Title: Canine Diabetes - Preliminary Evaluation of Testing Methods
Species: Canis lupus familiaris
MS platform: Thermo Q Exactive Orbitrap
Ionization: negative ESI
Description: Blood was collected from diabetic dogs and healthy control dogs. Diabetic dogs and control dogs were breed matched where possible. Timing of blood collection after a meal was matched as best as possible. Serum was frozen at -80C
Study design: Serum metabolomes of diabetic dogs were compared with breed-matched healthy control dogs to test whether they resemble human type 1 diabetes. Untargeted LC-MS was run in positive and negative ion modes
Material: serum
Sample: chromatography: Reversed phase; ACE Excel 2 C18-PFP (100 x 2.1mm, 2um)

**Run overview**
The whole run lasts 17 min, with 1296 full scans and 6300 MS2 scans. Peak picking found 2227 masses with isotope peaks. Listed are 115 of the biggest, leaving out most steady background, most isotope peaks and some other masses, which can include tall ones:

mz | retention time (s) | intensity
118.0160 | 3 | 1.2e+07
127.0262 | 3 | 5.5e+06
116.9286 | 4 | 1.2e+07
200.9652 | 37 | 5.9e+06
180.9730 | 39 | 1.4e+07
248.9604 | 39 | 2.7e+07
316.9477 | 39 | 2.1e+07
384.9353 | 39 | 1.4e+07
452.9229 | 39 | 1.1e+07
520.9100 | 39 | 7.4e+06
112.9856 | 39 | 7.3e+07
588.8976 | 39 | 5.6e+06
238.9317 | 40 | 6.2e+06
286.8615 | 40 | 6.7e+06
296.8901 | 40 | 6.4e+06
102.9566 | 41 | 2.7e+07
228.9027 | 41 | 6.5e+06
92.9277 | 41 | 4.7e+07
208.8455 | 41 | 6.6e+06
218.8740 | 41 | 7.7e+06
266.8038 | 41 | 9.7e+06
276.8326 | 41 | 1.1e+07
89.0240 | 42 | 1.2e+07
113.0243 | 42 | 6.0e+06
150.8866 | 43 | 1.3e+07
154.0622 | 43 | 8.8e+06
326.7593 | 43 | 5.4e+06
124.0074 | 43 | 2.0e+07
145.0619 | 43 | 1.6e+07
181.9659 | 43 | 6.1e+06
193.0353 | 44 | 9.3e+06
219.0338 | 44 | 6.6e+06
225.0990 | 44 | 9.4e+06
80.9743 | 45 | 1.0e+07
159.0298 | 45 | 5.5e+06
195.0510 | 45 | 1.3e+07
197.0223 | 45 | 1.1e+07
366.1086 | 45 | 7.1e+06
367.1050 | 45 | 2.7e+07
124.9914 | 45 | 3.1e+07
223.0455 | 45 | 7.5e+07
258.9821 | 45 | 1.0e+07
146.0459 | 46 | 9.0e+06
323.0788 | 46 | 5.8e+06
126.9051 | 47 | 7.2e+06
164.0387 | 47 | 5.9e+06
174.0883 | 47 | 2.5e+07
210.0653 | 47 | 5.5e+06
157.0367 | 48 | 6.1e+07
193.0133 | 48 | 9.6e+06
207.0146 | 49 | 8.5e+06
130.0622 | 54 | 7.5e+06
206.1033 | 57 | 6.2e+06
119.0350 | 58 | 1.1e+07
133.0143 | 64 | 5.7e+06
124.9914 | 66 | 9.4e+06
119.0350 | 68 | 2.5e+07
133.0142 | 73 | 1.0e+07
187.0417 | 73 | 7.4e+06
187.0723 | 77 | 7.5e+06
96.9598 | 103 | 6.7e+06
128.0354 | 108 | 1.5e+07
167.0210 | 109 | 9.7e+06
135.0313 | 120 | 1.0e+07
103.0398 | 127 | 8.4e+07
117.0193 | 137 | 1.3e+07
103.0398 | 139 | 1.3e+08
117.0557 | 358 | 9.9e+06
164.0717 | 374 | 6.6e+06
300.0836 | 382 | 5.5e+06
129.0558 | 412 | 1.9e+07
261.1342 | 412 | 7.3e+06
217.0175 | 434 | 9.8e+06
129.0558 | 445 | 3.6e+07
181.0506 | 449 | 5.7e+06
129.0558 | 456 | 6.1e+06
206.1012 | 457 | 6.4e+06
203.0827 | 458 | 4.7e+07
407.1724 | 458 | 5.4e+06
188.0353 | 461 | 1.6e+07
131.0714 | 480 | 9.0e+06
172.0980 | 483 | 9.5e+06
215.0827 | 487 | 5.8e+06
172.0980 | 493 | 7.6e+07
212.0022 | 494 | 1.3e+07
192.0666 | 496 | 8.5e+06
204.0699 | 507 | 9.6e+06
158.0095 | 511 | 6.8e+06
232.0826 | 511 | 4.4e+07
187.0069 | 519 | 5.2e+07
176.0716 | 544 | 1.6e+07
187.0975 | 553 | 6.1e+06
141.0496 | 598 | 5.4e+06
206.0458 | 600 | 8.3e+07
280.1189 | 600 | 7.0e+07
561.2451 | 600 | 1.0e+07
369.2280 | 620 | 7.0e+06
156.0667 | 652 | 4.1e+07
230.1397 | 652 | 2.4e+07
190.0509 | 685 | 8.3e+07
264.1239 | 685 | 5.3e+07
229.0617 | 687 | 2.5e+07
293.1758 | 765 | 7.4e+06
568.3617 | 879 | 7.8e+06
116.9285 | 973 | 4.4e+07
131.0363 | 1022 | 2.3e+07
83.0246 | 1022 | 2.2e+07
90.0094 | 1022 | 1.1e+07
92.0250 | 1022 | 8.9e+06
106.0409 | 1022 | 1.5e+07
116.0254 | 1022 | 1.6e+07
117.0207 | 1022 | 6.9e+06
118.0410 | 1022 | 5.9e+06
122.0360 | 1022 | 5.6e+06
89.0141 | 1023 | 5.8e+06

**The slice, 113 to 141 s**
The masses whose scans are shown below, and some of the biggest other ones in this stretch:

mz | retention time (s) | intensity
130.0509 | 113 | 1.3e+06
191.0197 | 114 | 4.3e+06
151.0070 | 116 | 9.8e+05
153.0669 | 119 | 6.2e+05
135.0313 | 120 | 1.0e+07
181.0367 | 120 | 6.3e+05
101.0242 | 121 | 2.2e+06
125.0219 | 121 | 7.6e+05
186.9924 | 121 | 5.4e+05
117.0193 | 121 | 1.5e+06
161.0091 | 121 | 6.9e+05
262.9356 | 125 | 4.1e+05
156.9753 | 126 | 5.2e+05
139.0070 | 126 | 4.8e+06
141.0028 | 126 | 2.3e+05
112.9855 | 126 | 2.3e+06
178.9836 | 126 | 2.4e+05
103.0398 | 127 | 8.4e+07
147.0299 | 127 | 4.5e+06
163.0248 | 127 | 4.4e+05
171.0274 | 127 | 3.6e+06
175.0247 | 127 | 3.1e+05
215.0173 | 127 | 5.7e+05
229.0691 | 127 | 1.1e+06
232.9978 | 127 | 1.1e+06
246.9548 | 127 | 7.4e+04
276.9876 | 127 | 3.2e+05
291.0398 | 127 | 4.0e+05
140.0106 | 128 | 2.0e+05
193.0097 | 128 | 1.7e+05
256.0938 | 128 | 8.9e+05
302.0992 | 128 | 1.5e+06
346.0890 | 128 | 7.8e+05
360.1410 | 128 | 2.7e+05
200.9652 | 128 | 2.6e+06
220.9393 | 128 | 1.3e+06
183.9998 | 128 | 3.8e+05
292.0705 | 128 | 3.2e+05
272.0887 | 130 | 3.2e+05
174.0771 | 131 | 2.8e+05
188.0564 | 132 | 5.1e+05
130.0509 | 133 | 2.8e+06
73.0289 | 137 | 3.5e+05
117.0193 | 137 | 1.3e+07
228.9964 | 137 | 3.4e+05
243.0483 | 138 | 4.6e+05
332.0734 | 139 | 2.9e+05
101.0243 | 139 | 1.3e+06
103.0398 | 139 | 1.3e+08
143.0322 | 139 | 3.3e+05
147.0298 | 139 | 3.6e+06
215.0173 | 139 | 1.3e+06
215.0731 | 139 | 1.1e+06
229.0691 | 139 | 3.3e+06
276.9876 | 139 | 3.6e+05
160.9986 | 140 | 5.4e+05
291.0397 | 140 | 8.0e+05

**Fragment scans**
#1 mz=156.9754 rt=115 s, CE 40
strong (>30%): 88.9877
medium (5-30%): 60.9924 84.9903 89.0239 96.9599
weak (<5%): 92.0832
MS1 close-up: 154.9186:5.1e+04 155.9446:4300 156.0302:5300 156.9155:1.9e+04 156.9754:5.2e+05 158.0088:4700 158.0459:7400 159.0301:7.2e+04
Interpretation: Reads as magnesium adduct ion (MgC5H2O3Na-).

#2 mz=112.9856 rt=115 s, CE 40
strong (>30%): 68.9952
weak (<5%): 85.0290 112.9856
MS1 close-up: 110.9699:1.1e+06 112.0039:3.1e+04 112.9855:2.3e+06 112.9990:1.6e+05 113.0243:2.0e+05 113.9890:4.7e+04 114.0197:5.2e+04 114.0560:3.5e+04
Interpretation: Likely Trifluoroacetic acid, O=C(O)C(F)(F)F (C2HF3O2, [M-H]-). Class: Carboxylic acids and derivatives.
Assigned peaks: 68.9952 CF3- loss of CO2 | 112.9856 C2F3O2- precursor
Ranked candidates for C2HF3O2 [M-H]-: Trifluoroacetic acid, O=C(O)C(F)(F)F, p=0.82 | not listed, p=0.18

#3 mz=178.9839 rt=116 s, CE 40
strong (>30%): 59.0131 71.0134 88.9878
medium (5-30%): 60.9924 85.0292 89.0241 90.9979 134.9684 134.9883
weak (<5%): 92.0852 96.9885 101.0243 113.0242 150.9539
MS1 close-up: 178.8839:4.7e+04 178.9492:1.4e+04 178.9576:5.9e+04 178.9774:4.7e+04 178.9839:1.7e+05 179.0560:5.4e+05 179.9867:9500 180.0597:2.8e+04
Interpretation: Possibly a dimer of the ion at 88.9878. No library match. No formula scored well. The spectrum may be mixed.

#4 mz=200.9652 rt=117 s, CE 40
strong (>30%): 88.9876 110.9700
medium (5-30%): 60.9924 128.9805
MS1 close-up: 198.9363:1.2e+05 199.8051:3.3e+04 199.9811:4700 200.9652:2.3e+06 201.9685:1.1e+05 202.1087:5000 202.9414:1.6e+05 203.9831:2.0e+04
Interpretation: Likely inorganic or metal-containing ion.

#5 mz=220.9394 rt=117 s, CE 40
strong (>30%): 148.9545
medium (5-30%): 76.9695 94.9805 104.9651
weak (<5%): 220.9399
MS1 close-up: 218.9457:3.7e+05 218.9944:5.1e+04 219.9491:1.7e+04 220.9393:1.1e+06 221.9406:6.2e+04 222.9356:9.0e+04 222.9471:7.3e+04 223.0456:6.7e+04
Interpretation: Likely inorganic or metal-containing ion.

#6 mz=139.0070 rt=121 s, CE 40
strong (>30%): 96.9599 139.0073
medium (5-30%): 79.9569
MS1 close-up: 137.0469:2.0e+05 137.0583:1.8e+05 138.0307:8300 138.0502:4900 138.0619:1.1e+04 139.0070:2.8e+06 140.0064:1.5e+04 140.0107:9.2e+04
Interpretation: C3H7O4S-; most likely C3H8O4S as [M-H]-. No structure assigned.
Assigned peaks: 96.9599 HO4S- loss of C3H6 | 139.0073 C3H7O4S- precursor
Ranked candidates for C3H8O4S [M-H]-: propan-2-yl hydrogen sulfate, CC(C)OS(=O)(=O)O, p=0.24 | propyl hydrogen sulfate, CCCOS(=O)(=O)O, p=0.21 | 2-hydroxypropane-1-sulfonic acid, CC(O)CS(=O)(=O)O, p=0.05 | not listed, p=0.50

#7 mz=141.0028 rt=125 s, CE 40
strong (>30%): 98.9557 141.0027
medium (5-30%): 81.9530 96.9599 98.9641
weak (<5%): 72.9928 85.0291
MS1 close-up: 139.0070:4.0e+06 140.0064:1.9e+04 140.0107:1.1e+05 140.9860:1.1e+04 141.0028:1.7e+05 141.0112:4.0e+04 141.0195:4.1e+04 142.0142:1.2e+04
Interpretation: Likely inorganic or metal-containing ion.

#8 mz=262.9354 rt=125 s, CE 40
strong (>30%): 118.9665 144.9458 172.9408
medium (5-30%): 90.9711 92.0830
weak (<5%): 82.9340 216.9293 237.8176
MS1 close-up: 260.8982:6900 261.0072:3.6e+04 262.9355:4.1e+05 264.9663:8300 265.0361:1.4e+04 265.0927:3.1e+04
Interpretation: Likely inorganic or metal-containing ion.

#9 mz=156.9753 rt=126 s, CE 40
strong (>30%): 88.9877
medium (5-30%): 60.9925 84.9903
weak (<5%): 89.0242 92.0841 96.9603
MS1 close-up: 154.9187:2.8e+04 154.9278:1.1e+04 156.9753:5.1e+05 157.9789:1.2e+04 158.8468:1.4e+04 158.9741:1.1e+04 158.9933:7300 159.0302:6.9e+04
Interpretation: Reads as magnesium adduct ion (MgC5H2O3Na-).

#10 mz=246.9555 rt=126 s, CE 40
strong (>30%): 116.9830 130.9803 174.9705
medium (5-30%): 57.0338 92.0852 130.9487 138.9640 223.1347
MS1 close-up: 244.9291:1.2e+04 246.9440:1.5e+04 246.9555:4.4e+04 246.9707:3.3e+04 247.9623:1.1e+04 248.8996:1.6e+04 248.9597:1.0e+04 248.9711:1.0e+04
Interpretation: Likely inorganic or metal-containing ion. The spectrum may be mixed.

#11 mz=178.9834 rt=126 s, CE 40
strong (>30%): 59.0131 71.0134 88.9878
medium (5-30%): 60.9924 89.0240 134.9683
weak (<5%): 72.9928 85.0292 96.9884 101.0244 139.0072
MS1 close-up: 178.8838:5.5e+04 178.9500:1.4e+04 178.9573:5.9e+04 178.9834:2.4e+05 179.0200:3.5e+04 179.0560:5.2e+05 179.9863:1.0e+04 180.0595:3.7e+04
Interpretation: Possibly a dimer of the ion at 88.9878. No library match. No formula scored well. The spectrum may be mixed.

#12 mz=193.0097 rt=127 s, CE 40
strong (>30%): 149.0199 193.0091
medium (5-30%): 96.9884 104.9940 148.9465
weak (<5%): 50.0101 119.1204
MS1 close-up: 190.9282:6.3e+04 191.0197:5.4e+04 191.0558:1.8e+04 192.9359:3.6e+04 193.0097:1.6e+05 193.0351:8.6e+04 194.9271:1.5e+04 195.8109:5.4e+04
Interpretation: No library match. Candidate ion formulas, none certain: C7H10ClO2S-, score 0.27. Neutral losses: CO2 to 149.0199.

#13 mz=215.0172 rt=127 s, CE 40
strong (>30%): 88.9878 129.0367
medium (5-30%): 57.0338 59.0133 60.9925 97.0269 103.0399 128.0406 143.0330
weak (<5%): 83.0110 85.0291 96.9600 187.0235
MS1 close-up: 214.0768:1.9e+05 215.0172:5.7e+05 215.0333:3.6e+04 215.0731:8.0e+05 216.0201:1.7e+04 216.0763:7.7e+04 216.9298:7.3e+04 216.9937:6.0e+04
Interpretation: C6H8NaO7-; most likely C5H8O5 as [M-H+HCOONa]-. No structure assigned. This ion alone may not settle the call. The spectrum may be mixed.
Assigned peaks: 57.0338 C3H5O- | 59.0133 C2H3O2- | 60.9925 CHO3- | 85.0291 C4H5O2- | 88.9878 C2HO4- | 97.0269 C3H6NaO2- | 103.0399 C4H7O3- | 143.0330 C4H8NaO4- loss of C2O3

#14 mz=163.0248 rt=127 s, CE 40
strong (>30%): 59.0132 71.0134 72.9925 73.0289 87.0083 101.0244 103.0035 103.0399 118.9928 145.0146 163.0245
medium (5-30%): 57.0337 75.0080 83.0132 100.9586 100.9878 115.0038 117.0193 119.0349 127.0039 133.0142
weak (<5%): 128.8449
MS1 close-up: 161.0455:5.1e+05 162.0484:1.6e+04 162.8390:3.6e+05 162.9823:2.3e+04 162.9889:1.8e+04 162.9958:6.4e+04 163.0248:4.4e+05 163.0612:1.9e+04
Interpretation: The ion is C5H7O6-.
Assigned peaks: 57.0337 C3H5O- | 59.0132 C2H3O2- | 71.0134 C3H3O2- loss of C2H4O4 | 72.9925 C2HO3- loss of C3H6O3 | 73.0289 C3H5O2- loss of C2H2O4 | 75.0080 C2H3O3- loss of C3H4O3 | 83.0132 C4H3O2- loss of CH4O4 | 87.0083 C3H3O3- loss of C2H4O3 | 100.9878 C3HO4- loss of C2H6O2 | 101.0244 C4H5O3- loss of CH2O3 | 103.0035 C3H3O4- loss of C2H4O2 | 115.0038 C4H3O4- loss of CH4O2 | 117.0193 C4H5O4- loss of CH2O2 | 119.0349 C4H7O4- loss of CO2 | 127.0039 C5H3O4- loss of 2 H2O | 133.0142 C4H5O5- loss of CH2O | 145.0146 C5H5O5- loss of H2O | 163.0245 C5H7O6- precursor

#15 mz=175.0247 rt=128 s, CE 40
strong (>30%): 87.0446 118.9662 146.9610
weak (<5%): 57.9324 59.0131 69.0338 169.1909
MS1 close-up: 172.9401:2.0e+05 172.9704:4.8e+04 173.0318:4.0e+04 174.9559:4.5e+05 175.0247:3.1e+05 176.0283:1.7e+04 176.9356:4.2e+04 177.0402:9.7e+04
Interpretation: The ion is C6H7O6-. Much of the strong signal is not assigned to this ion. The spectrum may be mixed.

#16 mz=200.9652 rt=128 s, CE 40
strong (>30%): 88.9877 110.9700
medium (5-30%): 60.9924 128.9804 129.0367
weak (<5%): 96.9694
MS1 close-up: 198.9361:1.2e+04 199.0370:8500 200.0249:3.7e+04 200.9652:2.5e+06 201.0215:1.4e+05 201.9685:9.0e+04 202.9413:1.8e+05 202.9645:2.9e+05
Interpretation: Likely inorganic or metal-containing ion.

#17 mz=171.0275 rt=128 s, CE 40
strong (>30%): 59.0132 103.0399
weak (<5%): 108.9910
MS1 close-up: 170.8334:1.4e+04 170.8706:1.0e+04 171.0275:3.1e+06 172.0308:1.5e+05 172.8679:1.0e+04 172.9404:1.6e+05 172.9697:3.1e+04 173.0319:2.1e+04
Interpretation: [M-H+HCOONa]- of C4H8O3; best candidate, uncertain: 2-hydroxybutyric acid, CCC(O)C(=O)O. This ion alone may not settle the call.
Assigned peaks: 59.0132 C2H3O2- | 103.0399 C4H7O3- loss of CHNaO2

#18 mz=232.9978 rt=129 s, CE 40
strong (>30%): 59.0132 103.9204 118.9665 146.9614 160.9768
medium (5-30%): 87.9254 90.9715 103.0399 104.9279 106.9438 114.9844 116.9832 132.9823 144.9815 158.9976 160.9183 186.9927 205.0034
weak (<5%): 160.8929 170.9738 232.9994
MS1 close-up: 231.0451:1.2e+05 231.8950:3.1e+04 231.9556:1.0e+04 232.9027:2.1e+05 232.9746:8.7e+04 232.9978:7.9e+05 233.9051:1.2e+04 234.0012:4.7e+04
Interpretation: Likely inorganic or metal-containing ion.

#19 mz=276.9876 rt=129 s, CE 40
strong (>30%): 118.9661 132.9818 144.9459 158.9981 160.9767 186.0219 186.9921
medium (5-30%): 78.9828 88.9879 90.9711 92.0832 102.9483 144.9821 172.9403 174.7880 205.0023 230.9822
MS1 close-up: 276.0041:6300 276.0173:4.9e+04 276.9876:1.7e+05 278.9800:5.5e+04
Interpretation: Likely inorganic or metal-containing ion.

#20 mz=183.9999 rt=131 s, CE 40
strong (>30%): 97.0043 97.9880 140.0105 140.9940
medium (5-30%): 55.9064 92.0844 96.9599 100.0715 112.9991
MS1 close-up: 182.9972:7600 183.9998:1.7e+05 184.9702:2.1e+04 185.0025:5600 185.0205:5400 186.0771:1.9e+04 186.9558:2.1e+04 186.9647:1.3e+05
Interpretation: C5H2N3O5-; most likely C5H3N3O5 as [M-H]-. No structure assigned.
Assigned peaks: 97.0043 C3HN2O2- loss of C2HNO3 | 97.9880 C3NO3- loss of C2H2N2O2 | 112.9991 C3HN2O3- loss of C2HNO2 | 140.0105 C4H2N3O3- loss of CO2 | 140.9940 C4HN2O4- loss of HNCO
Ranked candidates for C5H3N3O5 [M-H]-: O=C=NC1(O)C(=O)NC(=O)NC1=O (in silico), p=0.07 | O=C1NC(=O)C2(N1)OC(=O)NC2=O (in silico), p=0.03 | not listed, p=0.90

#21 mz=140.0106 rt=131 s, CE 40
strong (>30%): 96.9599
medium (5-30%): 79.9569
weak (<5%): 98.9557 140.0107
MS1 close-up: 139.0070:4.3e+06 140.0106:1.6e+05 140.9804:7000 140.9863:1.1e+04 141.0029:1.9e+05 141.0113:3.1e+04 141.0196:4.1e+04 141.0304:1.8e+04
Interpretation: C3H7O4S-; most likely C3H8O4S as [M-H]-. No structure assigned. The selected precursor is its M+1 isotope peak.

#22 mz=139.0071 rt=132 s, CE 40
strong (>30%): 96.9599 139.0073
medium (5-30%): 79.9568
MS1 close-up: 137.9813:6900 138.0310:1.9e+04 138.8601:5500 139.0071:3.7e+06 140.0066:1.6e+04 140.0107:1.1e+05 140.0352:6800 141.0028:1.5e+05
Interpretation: C3H7O4S-; most likely C3H8O4S as [M-H]-. No structure assigned.
Assigned peaks: 96.9599 HO4S- loss of C3H6 | 139.0073 C3H7O4S- precursor
Ranked candidates for C3H8O4S [M-H]-: propan-2-yl hydrogen sulfate, CC(C)OS(=O)(=O)O, p=0.24 | propyl hydrogen sulfate, CCCOS(=O)(=O)O, p=0.21 | 2-hydroxypropane-1-sulfonic acid, CC(O)CS(=O)(=O)O, p=0.05 | not listed, p=0.50

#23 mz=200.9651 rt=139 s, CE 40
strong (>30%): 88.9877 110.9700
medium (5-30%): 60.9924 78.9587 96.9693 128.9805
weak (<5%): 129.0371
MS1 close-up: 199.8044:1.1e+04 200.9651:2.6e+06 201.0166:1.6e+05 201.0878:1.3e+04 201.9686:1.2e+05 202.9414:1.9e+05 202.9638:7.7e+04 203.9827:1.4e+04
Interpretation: Likely inorganic or metal-containing ion.

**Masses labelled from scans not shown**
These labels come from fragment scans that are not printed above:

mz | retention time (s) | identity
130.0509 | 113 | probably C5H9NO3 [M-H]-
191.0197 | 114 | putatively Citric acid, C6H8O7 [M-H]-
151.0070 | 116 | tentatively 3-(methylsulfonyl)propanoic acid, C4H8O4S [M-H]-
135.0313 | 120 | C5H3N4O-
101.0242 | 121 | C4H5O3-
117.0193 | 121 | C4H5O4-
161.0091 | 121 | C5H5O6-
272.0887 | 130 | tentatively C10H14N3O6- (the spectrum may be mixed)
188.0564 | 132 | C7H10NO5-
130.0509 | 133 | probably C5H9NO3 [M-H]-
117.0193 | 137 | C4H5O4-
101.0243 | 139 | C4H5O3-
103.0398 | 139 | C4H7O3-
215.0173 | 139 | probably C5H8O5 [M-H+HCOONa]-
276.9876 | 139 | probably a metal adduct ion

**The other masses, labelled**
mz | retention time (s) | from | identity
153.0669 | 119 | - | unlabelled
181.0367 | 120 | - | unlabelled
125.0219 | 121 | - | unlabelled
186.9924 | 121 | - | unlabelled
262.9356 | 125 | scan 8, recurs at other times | probably an inorganic or metal-containing ion (perhaps background, or a peak's tail)
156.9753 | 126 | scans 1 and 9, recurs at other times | probably a magnesium adduct ion (perhaps background, or a peak's tail)
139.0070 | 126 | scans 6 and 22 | probably C3H8O4S [M-H]-
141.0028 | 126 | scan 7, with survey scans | probably an isotope peak of 139.0070
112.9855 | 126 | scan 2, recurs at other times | likely Trifluoroacetic acid, C2HF3O2 [M-H]-, usually a lab contaminant (perhaps background, or a peak's tail)
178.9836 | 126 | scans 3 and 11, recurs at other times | unlabelled (perhaps background, or a peak's tail)
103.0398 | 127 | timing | probably [M-H]- of the molecule that gives 171.0274 (tentatively 2-hydroxybutyric acid)
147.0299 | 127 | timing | probably [M-H]- of the molecule that gives 215.0173 (C5H8O5)
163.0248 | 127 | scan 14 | C5H7O6-
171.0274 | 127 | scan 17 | tentatively 2-hydroxybutyric acid, C4H8O3 [M-H+HCOONa]-
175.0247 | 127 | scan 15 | probably C6H7O6- (the spectrum may be mixed)
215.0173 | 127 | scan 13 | probably C5H8O5 [M-H+HCOONa]- (the spectrum may be mixed)
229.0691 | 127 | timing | probably [2M+Na-2H]- of the molecule that gives 171.0274 (tentatively 2-hydroxybutyric acid)
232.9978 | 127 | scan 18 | probably an inorganic or metal-containing ion
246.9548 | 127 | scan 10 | probably an inorganic or metal-containing ion
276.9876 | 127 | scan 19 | probably an inorganic or metal-containing ion
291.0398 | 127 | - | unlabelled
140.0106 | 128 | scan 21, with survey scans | probably an isotope peak of 139.0070
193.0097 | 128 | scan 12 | unlabelled
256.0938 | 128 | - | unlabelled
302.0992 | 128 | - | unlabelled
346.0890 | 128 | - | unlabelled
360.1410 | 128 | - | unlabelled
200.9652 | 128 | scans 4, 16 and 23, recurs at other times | probably an inorganic or metal-containing ion (perhaps background, or a peak's tail)
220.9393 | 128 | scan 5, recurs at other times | probably an inorganic or metal-containing ion (perhaps background, or a peak's tail)
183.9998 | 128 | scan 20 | probably C5H3N3O5 [M-H]-
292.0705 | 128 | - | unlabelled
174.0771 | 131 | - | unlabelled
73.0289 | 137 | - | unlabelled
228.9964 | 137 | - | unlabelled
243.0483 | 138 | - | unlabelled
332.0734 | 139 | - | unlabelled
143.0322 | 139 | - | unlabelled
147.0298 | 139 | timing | probably [M-H]- of the molecule that gives 215.0173 (C5H8O5)
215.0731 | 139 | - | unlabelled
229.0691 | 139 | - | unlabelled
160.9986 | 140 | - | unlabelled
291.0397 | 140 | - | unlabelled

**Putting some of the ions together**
- At 127 s, 3 masses probably come from one molecule, tentatively 2-hydroxybutyric acid (C4H8O3): 171.0274 [M-H+HCOONa]-, 103.0398 [M-H]- and 229.0691 [2M+Na-2H]-.
- At 127 s, 2 masses probably come from one molecule, C5H8O5: 215.0173 [M-H+HCOONa]- and 147.0299 [M-H]-.
- At 139 s, 2 masses probably come from one molecule, C5H8O5: 215.0173 [M-H+HCOONa]- and 147.0298 [M-H]-.